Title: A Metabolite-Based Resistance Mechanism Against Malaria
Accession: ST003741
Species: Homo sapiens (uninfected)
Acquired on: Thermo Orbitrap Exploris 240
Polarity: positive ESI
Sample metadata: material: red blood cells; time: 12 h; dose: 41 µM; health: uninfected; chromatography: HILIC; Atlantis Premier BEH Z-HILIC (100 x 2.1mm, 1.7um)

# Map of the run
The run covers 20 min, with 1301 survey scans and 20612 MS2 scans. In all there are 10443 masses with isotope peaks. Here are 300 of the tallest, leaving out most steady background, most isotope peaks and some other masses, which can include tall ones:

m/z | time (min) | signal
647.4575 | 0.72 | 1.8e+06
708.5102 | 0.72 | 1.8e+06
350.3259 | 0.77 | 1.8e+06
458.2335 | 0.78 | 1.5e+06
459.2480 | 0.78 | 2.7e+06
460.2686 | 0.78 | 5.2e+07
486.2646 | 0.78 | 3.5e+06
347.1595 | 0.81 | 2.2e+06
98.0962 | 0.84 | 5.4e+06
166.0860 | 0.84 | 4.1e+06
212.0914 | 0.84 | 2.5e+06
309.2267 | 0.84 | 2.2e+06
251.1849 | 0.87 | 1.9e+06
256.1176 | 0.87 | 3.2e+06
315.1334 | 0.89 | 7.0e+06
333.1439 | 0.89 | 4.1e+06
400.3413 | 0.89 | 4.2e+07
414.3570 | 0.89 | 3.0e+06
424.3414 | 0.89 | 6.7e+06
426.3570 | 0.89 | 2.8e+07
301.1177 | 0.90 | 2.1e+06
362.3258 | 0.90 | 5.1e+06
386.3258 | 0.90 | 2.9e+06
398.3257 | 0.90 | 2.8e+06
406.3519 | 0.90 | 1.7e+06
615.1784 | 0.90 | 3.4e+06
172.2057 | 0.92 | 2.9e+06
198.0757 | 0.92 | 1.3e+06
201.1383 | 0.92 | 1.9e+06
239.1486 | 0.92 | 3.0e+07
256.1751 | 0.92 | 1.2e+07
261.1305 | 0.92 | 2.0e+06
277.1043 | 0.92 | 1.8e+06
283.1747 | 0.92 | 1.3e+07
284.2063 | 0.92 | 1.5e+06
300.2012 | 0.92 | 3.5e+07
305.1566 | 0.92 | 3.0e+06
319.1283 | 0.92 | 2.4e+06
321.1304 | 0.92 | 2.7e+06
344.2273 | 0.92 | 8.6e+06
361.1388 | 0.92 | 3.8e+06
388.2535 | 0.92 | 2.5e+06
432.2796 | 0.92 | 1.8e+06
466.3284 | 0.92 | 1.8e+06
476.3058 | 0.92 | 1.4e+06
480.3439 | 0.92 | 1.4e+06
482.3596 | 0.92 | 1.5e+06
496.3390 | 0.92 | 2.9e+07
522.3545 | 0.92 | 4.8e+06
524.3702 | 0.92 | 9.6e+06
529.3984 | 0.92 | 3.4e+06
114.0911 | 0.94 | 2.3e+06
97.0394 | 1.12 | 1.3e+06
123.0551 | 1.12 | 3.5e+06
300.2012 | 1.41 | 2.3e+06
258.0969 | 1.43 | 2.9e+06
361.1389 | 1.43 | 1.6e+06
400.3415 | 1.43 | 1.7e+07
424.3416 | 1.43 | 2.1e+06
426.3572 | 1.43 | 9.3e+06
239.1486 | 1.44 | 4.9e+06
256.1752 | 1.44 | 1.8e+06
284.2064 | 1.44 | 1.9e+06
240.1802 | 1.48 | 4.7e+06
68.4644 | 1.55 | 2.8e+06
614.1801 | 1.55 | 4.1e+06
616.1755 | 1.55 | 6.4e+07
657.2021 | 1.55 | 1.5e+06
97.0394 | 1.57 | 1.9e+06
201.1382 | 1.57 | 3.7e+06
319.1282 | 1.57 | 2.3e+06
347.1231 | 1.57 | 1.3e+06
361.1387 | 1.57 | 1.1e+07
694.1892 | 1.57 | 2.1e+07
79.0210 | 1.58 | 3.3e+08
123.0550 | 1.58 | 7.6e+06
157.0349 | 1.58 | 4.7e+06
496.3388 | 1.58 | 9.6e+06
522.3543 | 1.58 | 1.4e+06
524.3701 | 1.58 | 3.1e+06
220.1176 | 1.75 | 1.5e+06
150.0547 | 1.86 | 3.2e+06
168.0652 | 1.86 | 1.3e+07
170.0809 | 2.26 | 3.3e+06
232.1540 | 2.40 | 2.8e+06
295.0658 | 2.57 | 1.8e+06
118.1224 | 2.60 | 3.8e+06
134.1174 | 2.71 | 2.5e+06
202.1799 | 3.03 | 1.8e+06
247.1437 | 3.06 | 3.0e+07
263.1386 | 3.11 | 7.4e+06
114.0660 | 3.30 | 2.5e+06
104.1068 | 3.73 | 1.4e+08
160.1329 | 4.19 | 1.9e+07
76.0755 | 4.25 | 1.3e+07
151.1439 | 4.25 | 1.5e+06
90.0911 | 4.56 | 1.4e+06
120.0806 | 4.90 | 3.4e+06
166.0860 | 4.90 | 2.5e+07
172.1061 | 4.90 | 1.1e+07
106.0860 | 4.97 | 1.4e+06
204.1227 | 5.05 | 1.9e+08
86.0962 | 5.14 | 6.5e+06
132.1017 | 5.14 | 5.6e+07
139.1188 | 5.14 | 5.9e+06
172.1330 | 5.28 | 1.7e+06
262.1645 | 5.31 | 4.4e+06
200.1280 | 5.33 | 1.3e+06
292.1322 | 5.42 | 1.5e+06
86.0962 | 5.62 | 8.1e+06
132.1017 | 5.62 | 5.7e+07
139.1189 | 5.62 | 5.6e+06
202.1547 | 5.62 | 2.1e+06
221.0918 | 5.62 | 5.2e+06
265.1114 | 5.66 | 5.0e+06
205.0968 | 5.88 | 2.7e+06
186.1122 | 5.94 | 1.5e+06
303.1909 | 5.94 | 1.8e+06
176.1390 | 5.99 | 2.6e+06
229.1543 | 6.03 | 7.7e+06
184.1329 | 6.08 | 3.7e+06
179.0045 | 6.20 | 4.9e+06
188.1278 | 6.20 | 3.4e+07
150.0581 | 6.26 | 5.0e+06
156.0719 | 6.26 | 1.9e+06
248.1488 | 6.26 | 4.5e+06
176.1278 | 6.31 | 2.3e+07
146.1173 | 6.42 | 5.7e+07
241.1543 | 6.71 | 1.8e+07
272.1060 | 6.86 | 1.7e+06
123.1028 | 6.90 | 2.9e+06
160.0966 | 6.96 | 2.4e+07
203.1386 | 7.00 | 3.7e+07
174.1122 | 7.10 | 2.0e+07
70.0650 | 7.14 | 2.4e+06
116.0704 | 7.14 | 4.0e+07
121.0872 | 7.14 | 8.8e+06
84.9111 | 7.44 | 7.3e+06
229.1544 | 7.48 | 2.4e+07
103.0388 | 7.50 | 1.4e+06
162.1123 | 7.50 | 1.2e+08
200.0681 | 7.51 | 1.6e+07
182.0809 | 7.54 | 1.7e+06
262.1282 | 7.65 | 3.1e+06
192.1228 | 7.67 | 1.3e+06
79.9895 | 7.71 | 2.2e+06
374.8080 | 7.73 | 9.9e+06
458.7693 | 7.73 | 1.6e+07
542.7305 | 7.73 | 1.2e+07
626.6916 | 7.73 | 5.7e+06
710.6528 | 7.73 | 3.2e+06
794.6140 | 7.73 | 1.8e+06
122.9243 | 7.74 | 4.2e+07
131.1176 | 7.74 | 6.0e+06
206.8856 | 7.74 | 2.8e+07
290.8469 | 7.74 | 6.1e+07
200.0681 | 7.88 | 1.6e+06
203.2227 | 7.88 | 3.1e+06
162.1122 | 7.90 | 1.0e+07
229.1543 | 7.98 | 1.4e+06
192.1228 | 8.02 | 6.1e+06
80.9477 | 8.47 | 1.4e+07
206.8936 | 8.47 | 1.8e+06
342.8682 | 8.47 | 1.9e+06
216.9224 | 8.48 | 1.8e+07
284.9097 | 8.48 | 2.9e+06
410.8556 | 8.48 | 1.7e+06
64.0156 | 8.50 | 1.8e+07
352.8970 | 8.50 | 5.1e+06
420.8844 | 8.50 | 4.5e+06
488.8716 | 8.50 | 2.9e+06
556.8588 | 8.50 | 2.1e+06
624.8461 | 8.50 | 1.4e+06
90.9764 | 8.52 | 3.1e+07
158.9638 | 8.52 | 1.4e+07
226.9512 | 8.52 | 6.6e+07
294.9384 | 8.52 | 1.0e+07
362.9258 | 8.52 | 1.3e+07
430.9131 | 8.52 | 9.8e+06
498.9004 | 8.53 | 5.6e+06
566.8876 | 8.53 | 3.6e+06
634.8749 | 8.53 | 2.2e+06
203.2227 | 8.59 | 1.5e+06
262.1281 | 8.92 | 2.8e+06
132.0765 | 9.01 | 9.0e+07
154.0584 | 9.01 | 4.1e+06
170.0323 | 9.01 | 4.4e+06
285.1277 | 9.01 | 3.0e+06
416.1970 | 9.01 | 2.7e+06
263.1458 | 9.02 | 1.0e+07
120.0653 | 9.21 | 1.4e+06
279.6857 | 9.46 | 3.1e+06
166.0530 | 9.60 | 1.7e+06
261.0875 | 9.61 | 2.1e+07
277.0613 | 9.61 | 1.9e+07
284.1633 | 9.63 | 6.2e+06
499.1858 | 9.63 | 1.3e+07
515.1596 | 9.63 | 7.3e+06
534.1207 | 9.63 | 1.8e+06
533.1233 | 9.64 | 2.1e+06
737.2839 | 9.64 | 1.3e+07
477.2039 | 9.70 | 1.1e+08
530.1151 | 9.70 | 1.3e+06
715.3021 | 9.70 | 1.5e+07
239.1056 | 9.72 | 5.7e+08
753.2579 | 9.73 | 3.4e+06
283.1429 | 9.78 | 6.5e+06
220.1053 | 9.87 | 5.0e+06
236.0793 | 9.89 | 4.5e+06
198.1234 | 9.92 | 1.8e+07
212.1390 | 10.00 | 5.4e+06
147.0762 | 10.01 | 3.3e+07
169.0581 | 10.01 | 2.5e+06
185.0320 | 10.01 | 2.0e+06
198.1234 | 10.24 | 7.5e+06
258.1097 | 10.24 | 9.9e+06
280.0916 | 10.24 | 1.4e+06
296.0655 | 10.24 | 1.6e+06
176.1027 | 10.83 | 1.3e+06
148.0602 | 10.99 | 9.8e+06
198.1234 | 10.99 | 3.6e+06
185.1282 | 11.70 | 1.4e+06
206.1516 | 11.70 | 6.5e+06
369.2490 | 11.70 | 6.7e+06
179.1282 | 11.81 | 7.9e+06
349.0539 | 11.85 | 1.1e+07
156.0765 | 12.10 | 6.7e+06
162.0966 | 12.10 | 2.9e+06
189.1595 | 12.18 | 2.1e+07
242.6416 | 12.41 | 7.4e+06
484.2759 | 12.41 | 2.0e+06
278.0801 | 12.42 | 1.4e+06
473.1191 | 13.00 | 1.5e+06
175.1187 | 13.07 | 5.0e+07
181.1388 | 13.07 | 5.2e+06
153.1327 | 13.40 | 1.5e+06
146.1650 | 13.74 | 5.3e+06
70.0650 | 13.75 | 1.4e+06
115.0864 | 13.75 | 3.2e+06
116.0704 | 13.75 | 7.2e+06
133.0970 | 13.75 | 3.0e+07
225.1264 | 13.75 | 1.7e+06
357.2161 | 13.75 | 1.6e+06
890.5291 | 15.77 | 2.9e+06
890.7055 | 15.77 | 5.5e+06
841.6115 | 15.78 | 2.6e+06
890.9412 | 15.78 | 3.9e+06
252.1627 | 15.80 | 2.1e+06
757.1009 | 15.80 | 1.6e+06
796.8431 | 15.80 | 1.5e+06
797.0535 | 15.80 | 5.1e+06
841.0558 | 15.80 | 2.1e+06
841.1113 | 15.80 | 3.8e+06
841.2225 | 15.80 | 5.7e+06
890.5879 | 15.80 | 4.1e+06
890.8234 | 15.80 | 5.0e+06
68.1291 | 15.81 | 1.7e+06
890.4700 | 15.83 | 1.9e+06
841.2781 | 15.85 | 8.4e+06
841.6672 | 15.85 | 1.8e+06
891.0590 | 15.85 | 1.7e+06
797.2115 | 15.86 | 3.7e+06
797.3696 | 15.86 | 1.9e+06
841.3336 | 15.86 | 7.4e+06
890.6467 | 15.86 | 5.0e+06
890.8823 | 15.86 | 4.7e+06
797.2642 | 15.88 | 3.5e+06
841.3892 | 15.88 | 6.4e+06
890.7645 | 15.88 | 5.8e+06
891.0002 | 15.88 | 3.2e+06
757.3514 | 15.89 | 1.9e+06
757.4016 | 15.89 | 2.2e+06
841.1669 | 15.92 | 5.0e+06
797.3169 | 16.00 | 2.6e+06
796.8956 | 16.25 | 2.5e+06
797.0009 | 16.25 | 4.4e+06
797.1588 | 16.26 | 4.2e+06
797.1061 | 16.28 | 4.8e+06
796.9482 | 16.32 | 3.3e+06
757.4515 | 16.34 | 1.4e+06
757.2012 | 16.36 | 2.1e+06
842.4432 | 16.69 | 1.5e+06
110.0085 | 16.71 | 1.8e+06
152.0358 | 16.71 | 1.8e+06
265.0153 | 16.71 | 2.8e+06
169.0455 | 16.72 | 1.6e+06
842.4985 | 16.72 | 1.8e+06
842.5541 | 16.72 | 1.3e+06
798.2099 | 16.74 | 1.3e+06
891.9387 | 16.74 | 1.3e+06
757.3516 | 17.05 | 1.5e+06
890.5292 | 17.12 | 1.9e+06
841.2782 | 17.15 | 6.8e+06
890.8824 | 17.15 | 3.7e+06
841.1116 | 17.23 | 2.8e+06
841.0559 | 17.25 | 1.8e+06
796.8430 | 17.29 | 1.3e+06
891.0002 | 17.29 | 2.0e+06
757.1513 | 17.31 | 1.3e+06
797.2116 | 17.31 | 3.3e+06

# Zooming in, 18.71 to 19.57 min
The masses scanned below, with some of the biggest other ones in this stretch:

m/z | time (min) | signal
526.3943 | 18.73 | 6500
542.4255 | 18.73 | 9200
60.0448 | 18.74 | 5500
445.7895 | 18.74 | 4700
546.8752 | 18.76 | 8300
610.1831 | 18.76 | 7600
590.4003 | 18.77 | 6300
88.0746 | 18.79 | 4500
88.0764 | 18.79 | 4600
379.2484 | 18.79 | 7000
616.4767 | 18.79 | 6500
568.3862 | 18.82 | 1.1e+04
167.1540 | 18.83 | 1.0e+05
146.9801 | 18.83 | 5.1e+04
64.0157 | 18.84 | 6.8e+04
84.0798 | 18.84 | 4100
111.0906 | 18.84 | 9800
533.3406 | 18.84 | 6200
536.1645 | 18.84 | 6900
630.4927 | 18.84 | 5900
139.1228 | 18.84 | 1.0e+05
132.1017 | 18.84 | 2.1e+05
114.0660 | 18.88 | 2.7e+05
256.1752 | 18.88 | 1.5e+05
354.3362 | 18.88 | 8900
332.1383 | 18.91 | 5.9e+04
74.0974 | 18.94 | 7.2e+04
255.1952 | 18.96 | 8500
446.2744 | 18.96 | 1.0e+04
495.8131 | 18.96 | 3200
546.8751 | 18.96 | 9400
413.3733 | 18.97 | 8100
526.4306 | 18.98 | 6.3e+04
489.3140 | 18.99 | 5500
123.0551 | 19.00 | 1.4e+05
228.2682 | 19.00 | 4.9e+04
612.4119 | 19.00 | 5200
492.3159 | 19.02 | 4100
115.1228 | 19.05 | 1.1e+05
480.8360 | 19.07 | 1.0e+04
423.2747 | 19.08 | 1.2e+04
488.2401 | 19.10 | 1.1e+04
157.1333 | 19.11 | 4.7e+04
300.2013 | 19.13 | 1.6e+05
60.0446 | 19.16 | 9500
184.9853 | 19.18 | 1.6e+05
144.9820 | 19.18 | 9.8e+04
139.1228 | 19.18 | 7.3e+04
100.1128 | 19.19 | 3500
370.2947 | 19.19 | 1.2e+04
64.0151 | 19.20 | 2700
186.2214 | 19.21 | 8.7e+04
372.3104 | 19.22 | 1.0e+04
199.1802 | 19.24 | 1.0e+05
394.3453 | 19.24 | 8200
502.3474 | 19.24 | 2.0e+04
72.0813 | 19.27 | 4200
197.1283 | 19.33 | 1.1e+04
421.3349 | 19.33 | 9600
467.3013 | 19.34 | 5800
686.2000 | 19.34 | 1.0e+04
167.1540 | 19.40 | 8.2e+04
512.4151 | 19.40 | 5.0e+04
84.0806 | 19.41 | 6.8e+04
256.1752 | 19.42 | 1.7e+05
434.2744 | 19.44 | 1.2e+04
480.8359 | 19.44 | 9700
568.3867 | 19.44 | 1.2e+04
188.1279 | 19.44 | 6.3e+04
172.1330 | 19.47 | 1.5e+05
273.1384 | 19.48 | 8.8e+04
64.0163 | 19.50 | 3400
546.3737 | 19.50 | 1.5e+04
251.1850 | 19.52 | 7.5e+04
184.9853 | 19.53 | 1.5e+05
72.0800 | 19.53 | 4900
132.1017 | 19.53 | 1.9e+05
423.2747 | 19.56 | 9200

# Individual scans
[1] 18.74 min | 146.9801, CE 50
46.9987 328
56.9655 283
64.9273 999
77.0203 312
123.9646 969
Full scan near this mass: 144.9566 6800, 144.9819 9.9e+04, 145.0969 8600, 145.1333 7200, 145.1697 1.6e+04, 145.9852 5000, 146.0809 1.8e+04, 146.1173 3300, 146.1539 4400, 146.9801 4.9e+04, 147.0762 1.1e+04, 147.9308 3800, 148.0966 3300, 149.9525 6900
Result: Likely inorganic or metal-containing ion.

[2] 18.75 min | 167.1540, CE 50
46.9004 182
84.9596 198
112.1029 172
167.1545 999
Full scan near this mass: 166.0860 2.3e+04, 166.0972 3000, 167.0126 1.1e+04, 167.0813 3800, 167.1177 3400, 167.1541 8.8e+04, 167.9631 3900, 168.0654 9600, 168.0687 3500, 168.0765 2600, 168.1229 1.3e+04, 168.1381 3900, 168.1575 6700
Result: Best ion formula, uncertain: C10H19N2+.

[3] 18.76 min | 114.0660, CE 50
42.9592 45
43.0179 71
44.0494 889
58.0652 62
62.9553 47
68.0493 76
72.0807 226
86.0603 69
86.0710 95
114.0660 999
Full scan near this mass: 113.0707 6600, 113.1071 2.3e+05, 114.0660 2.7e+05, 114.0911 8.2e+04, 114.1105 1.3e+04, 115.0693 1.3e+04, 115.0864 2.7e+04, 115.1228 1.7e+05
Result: [M+H]+ of C4H7N3O, probably Creatinine, CN1CC(=O)NC1=N. Likely class: Carboxylic acids and derivatives.
Peaks:
  43.0179 C2H3O+
  44.0494 C2H6N+
  58.0652 C3H8N+
  86.0710 C3H8N3+
  114.0660 precursor
Ranked candidates for C4H7N3O [M+H]+:
  Creatinine, CN1CC(=O)NC1=N (0.87)
  none of these (0.13)

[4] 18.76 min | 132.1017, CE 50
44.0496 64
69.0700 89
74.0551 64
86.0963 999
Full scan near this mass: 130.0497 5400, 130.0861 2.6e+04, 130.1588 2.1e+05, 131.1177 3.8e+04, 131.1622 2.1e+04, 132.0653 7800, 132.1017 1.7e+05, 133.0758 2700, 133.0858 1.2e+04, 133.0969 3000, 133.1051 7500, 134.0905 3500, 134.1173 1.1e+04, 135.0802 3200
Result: Likely Leucine, CC(C)CC(N)C(=O)O or a close isomer (C6H13NO2, [M+H]+). Likely class: Carboxylic acids and derivatives.
Peaks:
  44.0496 C2H6N+
  69.0700 C5H9+
  86.0963 C5H12N+

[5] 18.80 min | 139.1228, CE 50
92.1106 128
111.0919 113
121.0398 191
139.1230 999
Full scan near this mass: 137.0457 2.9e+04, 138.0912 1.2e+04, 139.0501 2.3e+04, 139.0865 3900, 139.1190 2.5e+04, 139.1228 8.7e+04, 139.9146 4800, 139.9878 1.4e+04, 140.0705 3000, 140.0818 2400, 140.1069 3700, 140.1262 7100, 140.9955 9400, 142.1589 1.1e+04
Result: Ion formula C8H15N2+; adduct and structure open. A better scan would help confirm this.

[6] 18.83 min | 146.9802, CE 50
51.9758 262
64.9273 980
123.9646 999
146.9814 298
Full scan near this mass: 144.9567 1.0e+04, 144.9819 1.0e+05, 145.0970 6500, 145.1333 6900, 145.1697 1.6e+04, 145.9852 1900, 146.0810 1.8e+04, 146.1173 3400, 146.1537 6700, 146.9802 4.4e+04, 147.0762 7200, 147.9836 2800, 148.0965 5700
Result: Likely inorganic or metal-containing ion. A better scan would help confirm this.

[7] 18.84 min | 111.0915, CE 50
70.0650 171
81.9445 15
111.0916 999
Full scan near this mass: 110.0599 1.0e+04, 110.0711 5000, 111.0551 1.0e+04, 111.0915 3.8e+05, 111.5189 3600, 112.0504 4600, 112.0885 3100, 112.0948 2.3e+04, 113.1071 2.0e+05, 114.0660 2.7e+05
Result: Ion formula C6H11N2+; adduct and structure open. A better scan would help confirm this.
Peaks:
  70.0650 C4H8N+
  111.0916 precursor

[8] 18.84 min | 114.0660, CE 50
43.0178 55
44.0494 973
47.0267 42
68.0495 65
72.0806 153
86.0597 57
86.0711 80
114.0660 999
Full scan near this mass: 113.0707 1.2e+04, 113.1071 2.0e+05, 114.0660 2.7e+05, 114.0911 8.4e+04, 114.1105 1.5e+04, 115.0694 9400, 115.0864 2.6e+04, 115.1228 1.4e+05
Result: [M+H]+ of C4H7N3O, probably Creatinine, CN1CC(=O)NC1=N. Likely class: Carboxylic acids and derivatives.
Peaks:
  43.0178 C2H3O+
  44.0494 C2H6N+
  86.0711 C3H8N3+
  114.0660 precursor
Ranked candidates for C4H7N3O [M+H]+:
  Creatinine, CN1CC(=O)NC1=N (0.87)
  none of these (0.13)

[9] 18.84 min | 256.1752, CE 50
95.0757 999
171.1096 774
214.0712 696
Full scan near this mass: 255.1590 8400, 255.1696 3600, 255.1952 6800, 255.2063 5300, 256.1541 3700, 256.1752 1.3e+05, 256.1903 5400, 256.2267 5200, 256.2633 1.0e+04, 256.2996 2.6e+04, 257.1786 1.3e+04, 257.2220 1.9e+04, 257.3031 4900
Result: Ion formula C10H26NO6+; adduct and structure open. Another ion of the same compound would help confirm this.

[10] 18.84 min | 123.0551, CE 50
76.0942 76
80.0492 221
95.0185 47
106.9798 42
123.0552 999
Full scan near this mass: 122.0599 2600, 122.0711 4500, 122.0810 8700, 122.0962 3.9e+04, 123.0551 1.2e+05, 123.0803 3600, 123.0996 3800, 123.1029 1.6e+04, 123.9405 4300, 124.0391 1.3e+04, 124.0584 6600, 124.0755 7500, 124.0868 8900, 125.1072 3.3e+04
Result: Ion C6H7N2O+, likely [M+H]+ of C6H6N2O; structure open.
Peaks:
  80.0492 C5H6N+
  123.0552 precursor
Ranked candidates for C6H6N2O [M+H]+:
  Nicotinamide, NC(=O)c1cccnc1 (0.43)
  Isonicotinamide, NC(=O)c1ccncc1 (0.08)
  4H-pyrrolo[1,2-e][1,2,5]oxadiazine, C1=NOc2cccn2C1 (0.06)
  none of these (0.43)

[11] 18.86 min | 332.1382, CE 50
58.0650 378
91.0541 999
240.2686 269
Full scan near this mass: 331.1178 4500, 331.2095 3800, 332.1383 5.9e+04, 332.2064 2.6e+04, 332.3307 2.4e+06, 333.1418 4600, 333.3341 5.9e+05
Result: Small ions: 91.0541 C7H7+, 58.0650 C3H8N+. Commonly read as 91.0541 (benzyl or tropylium), though other structures fit. Formula candidates: C11H28NO6P2+, score 0.12. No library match. The spectrum may be mixed.

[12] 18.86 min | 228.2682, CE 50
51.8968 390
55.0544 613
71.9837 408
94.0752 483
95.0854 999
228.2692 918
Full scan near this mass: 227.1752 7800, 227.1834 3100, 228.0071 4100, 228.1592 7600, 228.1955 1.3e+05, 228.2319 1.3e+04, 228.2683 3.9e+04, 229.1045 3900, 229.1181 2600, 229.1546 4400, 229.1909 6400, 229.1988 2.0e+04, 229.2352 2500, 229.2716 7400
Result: Best ion formula, uncertain: C15H34N+. The spectrum may be mixed.

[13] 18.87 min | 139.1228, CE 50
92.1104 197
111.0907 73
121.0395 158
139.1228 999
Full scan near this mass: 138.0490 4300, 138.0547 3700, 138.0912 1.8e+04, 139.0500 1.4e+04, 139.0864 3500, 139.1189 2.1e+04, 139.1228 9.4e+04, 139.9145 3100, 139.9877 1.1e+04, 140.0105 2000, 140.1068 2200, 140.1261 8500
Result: Ion formula C8H15N2+; adduct and structure open. A better scan would help confirm this.

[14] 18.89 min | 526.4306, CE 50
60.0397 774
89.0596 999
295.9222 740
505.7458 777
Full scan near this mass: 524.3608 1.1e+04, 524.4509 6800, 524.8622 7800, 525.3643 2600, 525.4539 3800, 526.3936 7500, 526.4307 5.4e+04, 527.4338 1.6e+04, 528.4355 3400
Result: Best ion formula, uncertain: C27H60NO8+. A better scan would help confirm this. Some main peaks are unassigned, so the spectrum may be mixed.

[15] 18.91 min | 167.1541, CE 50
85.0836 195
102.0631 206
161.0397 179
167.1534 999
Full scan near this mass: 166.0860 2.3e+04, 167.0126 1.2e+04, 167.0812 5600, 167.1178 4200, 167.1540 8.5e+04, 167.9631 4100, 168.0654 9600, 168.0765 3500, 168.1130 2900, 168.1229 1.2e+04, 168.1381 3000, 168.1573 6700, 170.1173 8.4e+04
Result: Best ion formula, uncertain: C10H19N2+.

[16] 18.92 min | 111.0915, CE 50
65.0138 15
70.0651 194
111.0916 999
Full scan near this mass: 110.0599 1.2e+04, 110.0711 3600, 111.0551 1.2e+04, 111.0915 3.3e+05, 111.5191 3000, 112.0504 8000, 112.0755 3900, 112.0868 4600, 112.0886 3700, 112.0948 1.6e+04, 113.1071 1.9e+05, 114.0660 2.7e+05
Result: Ion formula C6H11N2+; adduct and structure open. A better scan would help confirm this.
Peaks:
  70.0651 C4H8N+
  111.0916 precursor

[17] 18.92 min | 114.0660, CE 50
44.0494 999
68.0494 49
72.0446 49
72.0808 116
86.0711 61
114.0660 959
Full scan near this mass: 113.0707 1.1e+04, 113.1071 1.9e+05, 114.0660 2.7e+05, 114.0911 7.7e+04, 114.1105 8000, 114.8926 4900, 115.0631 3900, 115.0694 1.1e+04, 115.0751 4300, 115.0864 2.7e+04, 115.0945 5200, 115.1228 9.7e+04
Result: [M+H]+ of C4H7N3O, probably Creatinine, CN1CC(=O)NC1=N. Likely class: Carboxylic acids and derivatives.
Peaks:
  44.0494 C2H6N+
  72.0446 C3H6NO+
  86.0711 C3H8N3+
  114.0660 precursor
Ranked candidates for C4H7N3O [M+H]+:
  Creatinine, CN1CC(=O)NC1=N (0.86)
  none of these (0.14)

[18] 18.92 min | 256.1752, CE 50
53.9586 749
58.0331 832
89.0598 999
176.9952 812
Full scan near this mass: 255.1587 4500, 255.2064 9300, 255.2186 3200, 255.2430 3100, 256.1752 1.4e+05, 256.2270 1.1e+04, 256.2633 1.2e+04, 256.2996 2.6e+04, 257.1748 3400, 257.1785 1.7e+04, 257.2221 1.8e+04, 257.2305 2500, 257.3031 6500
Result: Ion formula C10H26NO6+; adduct and structure open. Another ion of the same compound would help confirm this. Some main peaks are unassigned, so the spectrum may be mixed.

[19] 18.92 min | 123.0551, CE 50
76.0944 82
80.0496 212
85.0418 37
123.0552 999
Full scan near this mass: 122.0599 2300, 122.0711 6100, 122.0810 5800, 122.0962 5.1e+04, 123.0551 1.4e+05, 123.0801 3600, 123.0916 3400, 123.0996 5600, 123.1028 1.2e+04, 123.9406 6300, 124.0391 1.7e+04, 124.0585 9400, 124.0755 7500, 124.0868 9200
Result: Ion C6H7N2O+, likely [M+H]+ of C6H6N2O; structure open.
Peaks:
  80.0496 C5H6N+
  123.0552 precursor
Ranked candidates for C6H6N2O [M+H]+:
  Nicotinamide, NC(=O)c1cccnc1 (0.43)
  Isonicotinamide, NC(=O)c1ccncc1 (0.08)
  none of these (0.49)

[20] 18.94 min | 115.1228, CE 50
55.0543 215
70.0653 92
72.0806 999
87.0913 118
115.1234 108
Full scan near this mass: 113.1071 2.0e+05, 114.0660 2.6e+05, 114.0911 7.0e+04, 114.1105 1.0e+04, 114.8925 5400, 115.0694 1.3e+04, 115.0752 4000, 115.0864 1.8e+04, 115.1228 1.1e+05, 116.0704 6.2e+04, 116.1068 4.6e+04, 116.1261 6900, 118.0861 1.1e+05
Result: Ion C6H15N2+, likely [M+H]+ of C6H14N2; structure open.
Peaks:
  55.0543 C4H7+
  70.0653 C4H8N+
  72.0806 C4H10N+
  87.0913 C4H11N2+
  115.1234 precursor
Ranked candidates for C6H14N2 [M+H]+:
  2,4,5-trimethylimidazolidine, CC1NC(C)C(C)N1 (0.05)
  2-methyl-1,3-diazepane, CC1NCCCCN1 (0.04)
  N'-ethenylbutane-1,4-diamine, C=CNCCCCN (0.04)
  2-(aziridin-1-yl)-2-methylpropan-1-amine, CC(C)(CN)N1CC1 (0.03)
  none of these (0.84)

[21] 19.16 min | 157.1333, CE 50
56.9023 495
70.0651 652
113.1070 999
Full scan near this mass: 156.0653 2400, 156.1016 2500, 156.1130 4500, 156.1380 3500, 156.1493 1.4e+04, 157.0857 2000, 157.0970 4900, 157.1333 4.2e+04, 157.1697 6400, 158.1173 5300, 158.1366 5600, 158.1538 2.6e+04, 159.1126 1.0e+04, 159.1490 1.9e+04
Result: Ion C8H17N2O+, likely [M+H]+ of C8H16N2O; structure open.
Peaks:
  70.0651 C4H8N+
  113.1070 C6H13N2+

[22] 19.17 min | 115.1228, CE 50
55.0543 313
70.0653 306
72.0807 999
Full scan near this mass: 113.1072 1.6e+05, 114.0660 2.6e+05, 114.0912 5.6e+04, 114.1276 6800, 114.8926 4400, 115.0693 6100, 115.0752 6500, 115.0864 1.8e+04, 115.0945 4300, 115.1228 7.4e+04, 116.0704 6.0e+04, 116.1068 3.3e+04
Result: Ion C6H15N2+, likely [M+H]+ of C6H14N2; structure open.
Peaks:
  55.0543 C4H7+
  70.0653 C4H8N+
  72.0807 C4H10N+
Ranked candidates for C6H14N2 [M+H]+:
  2,4,5-trimethylimidazolidine, CC1NC(C)C(C)N1 (0.05)
  2-methyl-1,3-diazepane, CC1NCCCCN1 (0.04)
  N'-ethenylbutane-1,4-diamine, C=CNCCCCN (0.04)
  2-(aziridin-1-yl)-2-methylpropan-1-amine, CC(C)(CN)N1CC1 (0.03)
  none of these (0.84)

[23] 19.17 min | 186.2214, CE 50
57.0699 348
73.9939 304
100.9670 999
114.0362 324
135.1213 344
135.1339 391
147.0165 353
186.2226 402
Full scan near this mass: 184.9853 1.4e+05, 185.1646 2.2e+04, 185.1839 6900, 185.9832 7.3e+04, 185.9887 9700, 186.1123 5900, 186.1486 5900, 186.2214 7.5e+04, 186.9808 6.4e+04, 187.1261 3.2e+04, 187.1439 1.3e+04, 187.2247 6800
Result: Best ion formula, uncertain: C12H28N+. Some main peaks are unassigned, so the spectrum may be mixed. The spectrum may be mixed.

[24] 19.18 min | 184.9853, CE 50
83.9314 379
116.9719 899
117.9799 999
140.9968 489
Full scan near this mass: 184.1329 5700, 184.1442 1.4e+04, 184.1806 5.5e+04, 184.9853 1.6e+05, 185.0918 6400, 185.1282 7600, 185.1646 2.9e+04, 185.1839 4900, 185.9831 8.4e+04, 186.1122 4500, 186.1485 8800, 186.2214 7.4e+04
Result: Likely inorganic or metal-containing ion.

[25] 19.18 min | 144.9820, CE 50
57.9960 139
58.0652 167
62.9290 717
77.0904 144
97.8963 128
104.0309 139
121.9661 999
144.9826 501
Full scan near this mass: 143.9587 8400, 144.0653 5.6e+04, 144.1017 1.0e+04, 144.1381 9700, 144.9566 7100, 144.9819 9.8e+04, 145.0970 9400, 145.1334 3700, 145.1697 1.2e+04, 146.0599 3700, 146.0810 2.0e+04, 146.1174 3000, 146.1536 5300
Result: Likely inorganic or metal-containing ion. A better scan would help confirm this.

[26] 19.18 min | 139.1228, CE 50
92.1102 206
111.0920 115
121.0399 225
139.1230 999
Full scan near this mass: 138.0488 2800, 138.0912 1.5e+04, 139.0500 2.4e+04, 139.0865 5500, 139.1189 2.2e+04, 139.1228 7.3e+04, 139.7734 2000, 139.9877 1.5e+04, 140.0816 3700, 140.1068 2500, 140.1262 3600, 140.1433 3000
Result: Ion formula C8H15N2+; adduct and structure open. A better scan would help confirm this.

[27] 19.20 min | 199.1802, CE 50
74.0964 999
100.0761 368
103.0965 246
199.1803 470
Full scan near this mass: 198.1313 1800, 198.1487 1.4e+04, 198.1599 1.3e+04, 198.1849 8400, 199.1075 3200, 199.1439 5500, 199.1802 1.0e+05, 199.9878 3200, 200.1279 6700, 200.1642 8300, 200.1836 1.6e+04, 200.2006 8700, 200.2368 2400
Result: Ion C11H23N2O+, likely [M+H]+ of C11H22N2O; structure open. Likely class: Organic carbonic acids and derivatives.
Peaks:
  74.0964 C4H12N+
  100.0761 C5H10NO+
  199.1803 precursor
Ranked candidates for C11H22N2O [M+H]+:
  3-cyclohexyl-1,1-diethylurea, CCN(CC)C(=O)NC1CCCCC1 (0.40)
  none of these (0.60)

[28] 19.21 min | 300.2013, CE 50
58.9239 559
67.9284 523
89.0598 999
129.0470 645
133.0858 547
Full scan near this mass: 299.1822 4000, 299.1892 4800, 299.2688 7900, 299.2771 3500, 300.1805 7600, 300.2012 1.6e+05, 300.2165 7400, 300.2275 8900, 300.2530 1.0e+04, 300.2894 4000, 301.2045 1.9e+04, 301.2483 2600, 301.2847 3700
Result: Tentatively Hexaethylene glycol, OCCOCCOCCOCCOCCOCCO or a related isomer (C12H26O7, [M+NH4]+). Some main peaks are unassigned, so the spectrum may be mixed.

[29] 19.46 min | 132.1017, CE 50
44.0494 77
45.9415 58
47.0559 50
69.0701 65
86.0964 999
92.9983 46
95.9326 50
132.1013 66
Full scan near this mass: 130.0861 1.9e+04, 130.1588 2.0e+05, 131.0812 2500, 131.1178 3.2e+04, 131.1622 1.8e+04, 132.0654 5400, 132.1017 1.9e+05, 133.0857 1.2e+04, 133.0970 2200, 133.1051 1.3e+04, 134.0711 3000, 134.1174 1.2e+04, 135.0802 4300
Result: Likely Leucine, CC(C)CC(N)C(=O)O or a close isomer (C6H13NO2, [M+H]+). Likely class: Carboxylic acids and derivatives.
Peaks:
  44.0494 C2H6N+
  69.0701 C5H9+
  86.0964 C5H12N+
  132.1013 precursor

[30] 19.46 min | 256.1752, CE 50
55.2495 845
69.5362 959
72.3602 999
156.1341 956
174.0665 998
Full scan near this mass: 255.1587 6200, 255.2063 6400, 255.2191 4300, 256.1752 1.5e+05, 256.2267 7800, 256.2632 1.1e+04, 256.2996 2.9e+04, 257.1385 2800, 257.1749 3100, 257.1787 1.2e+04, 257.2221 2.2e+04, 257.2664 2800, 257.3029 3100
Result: Ion formula C10H26NO6+; adduct and structure open. Another ion of the same compound would help confirm this. Some main peaks are unassigned, so the spectrum may be mixed.

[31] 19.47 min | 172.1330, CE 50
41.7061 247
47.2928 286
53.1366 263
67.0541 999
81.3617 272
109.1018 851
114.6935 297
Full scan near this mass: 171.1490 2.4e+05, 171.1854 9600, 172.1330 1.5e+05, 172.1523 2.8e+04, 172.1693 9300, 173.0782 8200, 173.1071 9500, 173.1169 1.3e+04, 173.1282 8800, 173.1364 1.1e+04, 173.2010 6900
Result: Ion formula C9H18NO2+; adduct and structure open.
Peaks:
  67.0541 C5H7+
  109.1018 C8H13+

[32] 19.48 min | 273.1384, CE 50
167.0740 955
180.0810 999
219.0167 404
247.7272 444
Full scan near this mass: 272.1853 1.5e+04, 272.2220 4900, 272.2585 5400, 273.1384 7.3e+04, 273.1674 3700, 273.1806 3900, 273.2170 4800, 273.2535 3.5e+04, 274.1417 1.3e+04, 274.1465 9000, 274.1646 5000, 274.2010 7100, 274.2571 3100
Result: Ion formula C19H17N2+; adduct and structure open. A better scan would help confirm this.

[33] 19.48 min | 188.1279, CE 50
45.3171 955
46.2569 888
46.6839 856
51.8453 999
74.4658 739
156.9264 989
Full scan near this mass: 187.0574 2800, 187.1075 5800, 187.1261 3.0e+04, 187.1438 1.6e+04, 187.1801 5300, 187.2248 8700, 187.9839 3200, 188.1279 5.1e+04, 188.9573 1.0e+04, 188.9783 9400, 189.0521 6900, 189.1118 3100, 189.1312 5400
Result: Best ion formula, uncertain: C9H18NO3+. A better scan would help confirm this. Some main peaks are unassigned, so the spectrum may be mixed.

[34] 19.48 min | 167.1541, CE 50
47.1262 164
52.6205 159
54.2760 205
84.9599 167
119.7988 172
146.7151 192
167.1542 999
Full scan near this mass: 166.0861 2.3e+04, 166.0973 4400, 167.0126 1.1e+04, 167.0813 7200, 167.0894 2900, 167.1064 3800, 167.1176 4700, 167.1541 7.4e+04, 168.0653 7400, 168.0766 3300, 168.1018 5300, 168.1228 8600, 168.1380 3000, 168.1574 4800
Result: Best ion formula, uncertain: C10H19N2+. A better scan would help confirm this. Some main peaks are unassigned, so the spectrum may be mixed.

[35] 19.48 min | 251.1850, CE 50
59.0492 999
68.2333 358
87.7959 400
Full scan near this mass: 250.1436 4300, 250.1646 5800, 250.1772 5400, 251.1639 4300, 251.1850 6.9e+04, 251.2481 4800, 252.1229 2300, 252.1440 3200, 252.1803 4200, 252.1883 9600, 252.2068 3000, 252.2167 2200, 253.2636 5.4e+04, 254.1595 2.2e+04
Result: Ion formula C12H27O5+; adduct and structure open. A better scan would help confirm this.
Peaks:
  59.0492 C3H7O+

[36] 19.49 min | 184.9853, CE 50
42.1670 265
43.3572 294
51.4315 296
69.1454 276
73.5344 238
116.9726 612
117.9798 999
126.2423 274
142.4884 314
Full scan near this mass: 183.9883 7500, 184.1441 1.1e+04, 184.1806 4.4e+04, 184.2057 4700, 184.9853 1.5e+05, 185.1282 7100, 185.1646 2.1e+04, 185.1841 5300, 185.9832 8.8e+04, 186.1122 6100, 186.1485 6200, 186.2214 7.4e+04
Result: Likely inorganic or metal-containing ion. A better scan would help confirm this.

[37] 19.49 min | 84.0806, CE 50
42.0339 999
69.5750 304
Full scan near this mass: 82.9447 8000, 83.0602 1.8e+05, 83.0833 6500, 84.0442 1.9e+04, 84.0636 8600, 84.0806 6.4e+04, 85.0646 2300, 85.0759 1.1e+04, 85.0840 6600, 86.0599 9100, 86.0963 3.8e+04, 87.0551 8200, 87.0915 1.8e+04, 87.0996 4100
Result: Ion formula C5H10N+; adduct and structure open. A better scan would help confirm this.
Peaks:
  42.0339 C2H4N+
Ranked candidates for C5H9N [M+H]+:
  Pentanenitrile, CCCCC#N (0.14)
  none of these (0.86)

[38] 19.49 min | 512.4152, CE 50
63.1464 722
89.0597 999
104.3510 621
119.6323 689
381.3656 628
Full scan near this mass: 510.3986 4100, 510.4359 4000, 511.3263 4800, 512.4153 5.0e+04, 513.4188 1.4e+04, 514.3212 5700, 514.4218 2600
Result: Best ion formula, uncertain: C26H58NO8+. A better scan would help confirm this. Some main peaks are unassigned, so the spectrum may be mixed.

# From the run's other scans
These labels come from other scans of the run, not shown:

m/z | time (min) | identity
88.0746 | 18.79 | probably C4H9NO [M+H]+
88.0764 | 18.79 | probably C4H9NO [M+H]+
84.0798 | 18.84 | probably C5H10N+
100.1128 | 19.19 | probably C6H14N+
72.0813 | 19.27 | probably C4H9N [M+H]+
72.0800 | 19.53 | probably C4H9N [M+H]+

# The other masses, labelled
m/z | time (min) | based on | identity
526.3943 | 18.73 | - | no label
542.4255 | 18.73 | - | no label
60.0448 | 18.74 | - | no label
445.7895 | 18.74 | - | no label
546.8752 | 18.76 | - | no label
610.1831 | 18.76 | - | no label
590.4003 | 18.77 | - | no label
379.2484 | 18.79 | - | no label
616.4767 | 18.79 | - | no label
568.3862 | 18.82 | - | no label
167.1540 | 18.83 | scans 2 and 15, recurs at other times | tentatively C10H19N2+ (perhaps background, or a peak's tail)
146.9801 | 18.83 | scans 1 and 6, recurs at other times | probably an inorganic or metal-containing ion (perhaps background, or a peak's tail)
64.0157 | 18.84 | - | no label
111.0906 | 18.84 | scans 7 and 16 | probably C6H11N2+
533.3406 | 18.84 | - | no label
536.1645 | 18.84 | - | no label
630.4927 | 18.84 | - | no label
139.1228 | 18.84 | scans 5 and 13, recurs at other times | probably C8H15N2+ (perhaps background, or a peak's tail)
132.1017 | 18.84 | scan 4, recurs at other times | likely Leucine or an isomer, C6H13NO2 [M+H]+ (perhaps background, or a peak's tail)
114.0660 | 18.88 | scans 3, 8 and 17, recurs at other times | likely Creatinine, C4H7N3O [M+H]+ (perhaps background, or a peak's tail)
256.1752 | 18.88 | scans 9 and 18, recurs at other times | probably C10H26NO6+ (perhaps background, or a peak's tail)
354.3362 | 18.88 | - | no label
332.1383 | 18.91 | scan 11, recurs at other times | no label (perhaps background, or a peak's tail)
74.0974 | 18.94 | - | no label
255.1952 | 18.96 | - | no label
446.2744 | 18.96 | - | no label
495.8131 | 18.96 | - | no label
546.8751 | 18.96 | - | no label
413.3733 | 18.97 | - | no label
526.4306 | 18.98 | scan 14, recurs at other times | tentatively C27H60NO8+ (the spectrum may be mixed) (perhaps background, or a peak's tail)
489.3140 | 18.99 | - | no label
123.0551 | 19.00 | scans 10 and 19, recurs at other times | probably C6H6N2O [M+H]+ (perhaps background, or a peak's tail)
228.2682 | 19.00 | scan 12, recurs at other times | tentatively C15H34N+ (the spectrum may be mixed) (perhaps background, or a peak's tail)
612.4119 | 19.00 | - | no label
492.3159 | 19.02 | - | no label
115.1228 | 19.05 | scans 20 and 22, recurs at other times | probably C6H14N2 [M+H]+ (perhaps background, or a peak's tail)
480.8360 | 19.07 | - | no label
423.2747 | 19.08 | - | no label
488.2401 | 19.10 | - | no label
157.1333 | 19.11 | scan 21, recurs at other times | probably C8H16N2O [M+H]+ (perhaps background, or a peak's tail)
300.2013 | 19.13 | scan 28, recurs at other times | tentatively Hexaethylene glycol or an isomer, C12H26O7 [M+NH4]+ (the spectrum may be mixed), usually a lab contaminant (perhaps background, or a peak's tail)
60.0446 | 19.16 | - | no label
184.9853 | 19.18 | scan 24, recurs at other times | probably an inorganic or metal-containing ion (perhaps background, or a peak's tail)
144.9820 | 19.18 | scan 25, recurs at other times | probably an inorganic or metal-containing ion (perhaps background, or a peak's tail)
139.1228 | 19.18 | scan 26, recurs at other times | probably C8H15N2+ (perhaps background, or a peak's tail)
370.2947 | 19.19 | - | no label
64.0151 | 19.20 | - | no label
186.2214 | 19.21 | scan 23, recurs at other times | tentatively C12H28N+ (the spectrum may be mixed) (perhaps background, or a peak's tail)
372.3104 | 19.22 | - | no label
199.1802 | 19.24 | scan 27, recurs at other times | probably C11H22N2O [M+H]+ (perhaps background, or a peak's tail)
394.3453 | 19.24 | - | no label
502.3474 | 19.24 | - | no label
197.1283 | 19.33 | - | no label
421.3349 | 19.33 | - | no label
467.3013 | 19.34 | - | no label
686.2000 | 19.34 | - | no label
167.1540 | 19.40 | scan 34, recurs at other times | tentatively C10H19N2+ (the spectrum may be mixed) (perhaps background, or a peak's tail)
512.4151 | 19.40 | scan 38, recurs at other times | tentatively C26H58NO8+ (the spectrum may be mixed) (perhaps background, or a peak's tail)
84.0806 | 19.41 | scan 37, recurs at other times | probably C5H10N+ (perhaps background, or a peak's tail)
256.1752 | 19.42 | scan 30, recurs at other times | probably C10H26NO6+ (the spectrum may be mixed) (perhaps background, or a peak's tail)
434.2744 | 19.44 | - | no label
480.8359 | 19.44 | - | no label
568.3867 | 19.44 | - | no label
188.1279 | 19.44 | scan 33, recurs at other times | tentatively C9H18NO3+ (the spectrum may be mixed) (perhaps background, or a peak's tail)
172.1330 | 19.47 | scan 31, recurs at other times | C9H18NO2+ (perhaps background, or a peak's tail)
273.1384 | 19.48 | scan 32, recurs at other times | probably C19H17N2+ (perhaps background, or a peak's tail)
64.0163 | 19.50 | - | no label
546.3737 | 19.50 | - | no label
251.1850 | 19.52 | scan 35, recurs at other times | probably C12H27O5+ (perhaps background, or a peak's tail)
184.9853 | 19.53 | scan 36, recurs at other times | probably an inorganic or metal-containing ion (perhaps background, or a peak's tail)
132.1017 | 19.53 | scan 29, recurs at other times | likely Leucine or an isomer, C6H13NO2 [M+H]+ (perhaps background, or a peak's tail)
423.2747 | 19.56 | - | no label